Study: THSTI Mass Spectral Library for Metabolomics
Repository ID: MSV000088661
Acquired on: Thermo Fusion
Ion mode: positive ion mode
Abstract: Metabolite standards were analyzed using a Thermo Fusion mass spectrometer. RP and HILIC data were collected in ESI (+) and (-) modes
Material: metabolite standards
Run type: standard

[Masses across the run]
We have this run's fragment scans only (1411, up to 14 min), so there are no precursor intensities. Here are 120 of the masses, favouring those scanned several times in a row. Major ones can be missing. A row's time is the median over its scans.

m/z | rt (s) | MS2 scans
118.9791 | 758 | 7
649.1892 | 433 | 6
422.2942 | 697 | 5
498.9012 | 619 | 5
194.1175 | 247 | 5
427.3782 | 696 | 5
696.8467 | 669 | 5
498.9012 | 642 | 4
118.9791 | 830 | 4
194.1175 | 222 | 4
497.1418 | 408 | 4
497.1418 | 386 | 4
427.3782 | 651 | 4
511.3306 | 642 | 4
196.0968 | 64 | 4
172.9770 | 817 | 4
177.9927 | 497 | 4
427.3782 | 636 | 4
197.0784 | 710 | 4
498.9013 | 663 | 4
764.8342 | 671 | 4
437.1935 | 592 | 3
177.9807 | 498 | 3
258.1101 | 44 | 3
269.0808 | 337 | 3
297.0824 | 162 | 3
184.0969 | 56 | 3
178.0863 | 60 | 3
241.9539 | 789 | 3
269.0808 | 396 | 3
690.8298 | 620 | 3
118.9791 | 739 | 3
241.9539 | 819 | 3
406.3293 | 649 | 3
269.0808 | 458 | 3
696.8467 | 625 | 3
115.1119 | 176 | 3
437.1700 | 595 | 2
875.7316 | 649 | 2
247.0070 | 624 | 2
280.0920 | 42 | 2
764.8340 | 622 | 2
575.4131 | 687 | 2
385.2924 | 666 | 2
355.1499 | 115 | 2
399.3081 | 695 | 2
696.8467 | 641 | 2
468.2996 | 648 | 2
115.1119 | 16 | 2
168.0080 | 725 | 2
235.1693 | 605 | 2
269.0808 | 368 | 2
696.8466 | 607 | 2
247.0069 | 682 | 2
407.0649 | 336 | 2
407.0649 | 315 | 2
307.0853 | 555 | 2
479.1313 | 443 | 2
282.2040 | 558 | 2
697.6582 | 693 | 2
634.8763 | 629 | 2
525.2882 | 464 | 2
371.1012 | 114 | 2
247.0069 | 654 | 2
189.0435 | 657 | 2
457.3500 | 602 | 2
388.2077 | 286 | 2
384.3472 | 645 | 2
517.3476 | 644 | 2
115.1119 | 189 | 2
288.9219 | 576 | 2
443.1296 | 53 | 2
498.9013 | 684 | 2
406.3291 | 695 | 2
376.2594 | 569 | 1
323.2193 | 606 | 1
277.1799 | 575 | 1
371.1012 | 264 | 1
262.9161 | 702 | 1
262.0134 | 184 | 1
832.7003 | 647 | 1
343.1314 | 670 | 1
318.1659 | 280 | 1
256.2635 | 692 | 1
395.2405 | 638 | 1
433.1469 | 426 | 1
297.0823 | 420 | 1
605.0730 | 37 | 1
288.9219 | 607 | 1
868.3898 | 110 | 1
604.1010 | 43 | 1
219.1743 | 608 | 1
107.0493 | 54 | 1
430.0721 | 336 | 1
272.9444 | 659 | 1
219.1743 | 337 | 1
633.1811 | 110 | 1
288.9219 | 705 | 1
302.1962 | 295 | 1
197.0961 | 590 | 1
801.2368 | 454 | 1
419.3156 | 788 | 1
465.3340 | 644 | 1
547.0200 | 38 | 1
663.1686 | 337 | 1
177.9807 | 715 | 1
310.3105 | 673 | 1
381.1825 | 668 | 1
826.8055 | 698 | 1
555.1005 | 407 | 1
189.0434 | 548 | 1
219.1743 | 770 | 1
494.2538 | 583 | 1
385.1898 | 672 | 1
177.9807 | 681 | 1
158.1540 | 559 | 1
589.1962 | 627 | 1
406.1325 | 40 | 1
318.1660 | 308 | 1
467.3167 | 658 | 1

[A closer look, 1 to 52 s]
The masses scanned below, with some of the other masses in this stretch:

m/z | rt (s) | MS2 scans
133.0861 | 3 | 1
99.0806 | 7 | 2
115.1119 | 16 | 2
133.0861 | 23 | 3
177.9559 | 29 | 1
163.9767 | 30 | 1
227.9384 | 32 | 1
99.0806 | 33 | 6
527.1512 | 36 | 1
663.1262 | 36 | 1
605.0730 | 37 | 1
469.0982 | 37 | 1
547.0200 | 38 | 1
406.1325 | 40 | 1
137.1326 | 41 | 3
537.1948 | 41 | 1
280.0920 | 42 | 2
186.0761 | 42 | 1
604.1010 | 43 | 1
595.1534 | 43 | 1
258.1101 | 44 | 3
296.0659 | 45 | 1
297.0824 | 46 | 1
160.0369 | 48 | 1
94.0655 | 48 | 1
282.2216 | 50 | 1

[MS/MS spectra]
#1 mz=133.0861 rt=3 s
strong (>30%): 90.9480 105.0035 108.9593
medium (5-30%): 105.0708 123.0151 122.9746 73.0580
Ion C6H13O3+, likely [M+H]+ of C6H12O3; structure open. Much of the strong signal is not assigned to this ion.

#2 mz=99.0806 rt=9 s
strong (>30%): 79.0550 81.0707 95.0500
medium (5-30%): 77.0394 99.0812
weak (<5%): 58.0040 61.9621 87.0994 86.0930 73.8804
Ion C6H11O+, likely [M+H]+ of C6H10O; structure open.

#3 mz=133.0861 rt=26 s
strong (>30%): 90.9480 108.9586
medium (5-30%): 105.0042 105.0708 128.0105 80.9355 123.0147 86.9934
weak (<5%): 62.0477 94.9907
Ion C6H13O3+, likely [M+H]+ of C6H12O3; structure open. Much of the strong signal is not assigned to this ion.

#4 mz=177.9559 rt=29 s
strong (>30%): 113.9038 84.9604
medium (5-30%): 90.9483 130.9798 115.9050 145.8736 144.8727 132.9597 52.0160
Likely inorganic or metal-containing ion.

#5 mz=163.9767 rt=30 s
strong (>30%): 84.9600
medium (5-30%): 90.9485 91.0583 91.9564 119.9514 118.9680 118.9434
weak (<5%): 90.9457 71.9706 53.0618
Likely inorganic or metal-containing ion.

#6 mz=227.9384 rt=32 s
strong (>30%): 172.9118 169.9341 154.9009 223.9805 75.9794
Likely inorganic or metal-containing ion.

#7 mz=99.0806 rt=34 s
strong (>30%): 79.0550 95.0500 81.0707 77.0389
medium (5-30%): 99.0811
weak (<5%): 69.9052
Ion C6H11O+, likely [M+H]+ of C6H10O; structure open.

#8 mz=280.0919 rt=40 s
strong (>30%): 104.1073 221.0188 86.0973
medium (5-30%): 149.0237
[M+Na]+ of C8H20NO6P: Glycero-3-phosphocholine, C[N+](C)(C)CCOP(=O)([O-])OCC(O)CO. Class: Glycerophospholipids.
Candidates for C8H20NO6P [M+Na]+, with the chance of each:
  Glycero-3-phosphocholine, C[N+](C)(C)CCOP(=O)([O-])OCC(O)CO (0.97)
  none of these (0.03)
Peak assignments:
  221.0188 C5H11NaO6P+
  104.1073 C5H14NO+ choline
  86.0973 C5H12N+

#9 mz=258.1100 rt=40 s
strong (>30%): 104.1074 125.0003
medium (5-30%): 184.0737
Comes out with scan 8, and together they fit one molecule, C8H20NO6P, as [M+Na]+ there and [M+H]+ here. Going by this scan only: Ranked ion formulas (unconfirmed): C8H21NO6P+ 0.58; C10H21KNO4+ 0.08. Under C8H21NO6P+: fragments: 184.0737 C5H15NO4P+, 125.0003 C2H6O4P+, 104.1074 C5H14NO+. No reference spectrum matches.

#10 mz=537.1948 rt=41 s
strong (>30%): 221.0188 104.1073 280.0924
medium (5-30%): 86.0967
Appears at about the same time as scan 8, and together they fit one molecule, C8H20NO6P, as [M+Na]+ there and [2M+Na]+ here. So this ion is probably C16H40N2NaO12P2+.
Peak assignments:
  280.0924 C8H20NNaO6P+
  104.1073 C5H14NO+
  86.0967 C5H12N+

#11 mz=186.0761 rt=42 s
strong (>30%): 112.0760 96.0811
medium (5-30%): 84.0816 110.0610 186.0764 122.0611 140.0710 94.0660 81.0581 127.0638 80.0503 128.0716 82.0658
Ion C8H12NO4+, likely [M+H]+ of C8H11NO4; structure open.
Peak assignments:
  186.0764 C8H12NO4+ (precursor)
  140.0710 C7H10NO2+
  128.0716 C6H10NO2+
  112.0760 C6H10NO+
  110.0610 C6H8NO+
  96.0811 C6H10N+
  94.0660 C6H8N+
  84.0816 C5H10N+
  82.0658 C5H8N+
  80.0503 C5H6N+

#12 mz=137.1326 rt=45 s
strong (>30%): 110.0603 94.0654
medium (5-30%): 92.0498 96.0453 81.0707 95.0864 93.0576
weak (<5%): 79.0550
Tentative composition C10H17+. Much of the strong signal is not assigned to this ion.

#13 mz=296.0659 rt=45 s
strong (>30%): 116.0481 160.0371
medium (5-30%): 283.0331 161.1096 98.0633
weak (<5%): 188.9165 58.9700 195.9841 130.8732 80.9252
Comes out with scan 8, and the two masses fit one molecule, C8H20NO6P, as [M+Na]+ there and [M+K]+ here. The ion is then C8H20KNO6P+.

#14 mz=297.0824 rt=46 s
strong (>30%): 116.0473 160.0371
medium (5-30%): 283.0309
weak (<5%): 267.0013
Likely siloxane background ion. A better scan would help confirm this.

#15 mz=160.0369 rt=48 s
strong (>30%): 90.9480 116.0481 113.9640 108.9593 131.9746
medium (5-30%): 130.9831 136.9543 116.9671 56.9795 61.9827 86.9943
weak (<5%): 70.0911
Composition C7H7NNaO2+; not identified further. Another ion of the same compound would help confirm this. Much of the strong signal is not assigned to this ion.

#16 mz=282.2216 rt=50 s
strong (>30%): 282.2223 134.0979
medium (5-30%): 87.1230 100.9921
Tentative composition C20H28N+.

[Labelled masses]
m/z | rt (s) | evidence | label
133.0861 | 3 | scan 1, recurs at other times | probably C6H12O3 [M+H]+ (the spectrum may be mixed) (perhaps background, or a peak's tail)
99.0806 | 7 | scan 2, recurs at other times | probably C6H10O [M+H]+ (perhaps background, or a peak's tail)
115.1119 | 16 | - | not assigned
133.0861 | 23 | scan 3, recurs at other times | probably C6H12O3 [M+H]+ (the spectrum may be mixed) (perhaps background, or a peak's tail)
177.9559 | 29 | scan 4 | probably an inorganic or metal-containing ion
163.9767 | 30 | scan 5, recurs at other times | probably an inorganic or metal-containing ion (perhaps background, or a peak's tail)
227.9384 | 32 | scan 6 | probably an inorganic or metal-containing ion
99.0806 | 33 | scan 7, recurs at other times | probably C6H10O [M+H]+ (perhaps background, or a peak's tail)
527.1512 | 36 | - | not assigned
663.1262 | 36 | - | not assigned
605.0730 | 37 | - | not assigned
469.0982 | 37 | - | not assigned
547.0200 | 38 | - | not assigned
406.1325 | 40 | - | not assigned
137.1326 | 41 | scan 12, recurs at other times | tentatively C10H17+ (the spectrum may be mixed) (perhaps background, or a peak's tail)
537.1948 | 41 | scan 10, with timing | probably [2M+Na]+ of the molecule that gives 280.0920 (Glycero-3-phosphocholine)
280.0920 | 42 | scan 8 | Glycero-3-phosphocholine, C8H20NO6P [M+Na]+
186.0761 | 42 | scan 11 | probably C8H11NO4 [M+H]+
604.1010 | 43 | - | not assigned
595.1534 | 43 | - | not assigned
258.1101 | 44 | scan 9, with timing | probably [M+H]+ of the molecule that gives 280.0920 (Glycero-3-phosphocholine)
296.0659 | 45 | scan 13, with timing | probably [M+K]+ of the molecule that gives 280.0920 (Glycero-3-phosphocholine)
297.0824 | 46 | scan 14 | probably a siloxane background ion
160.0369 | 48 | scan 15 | probably C7H7NNaO2+ (the spectrum may be mixed)
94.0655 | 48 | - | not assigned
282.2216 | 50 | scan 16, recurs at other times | tentatively C20H28N+ (perhaps background, or a peak's tail)

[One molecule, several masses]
- At 42 s, 4 masses probably come from one molecule, Glycero-3-phosphocholine (C8H20NO6P): 280.0920 [M+Na]+, 258.1101 [M+H]+, 296.0659 [M+K]+ and 537.1948 [2M+Na]+.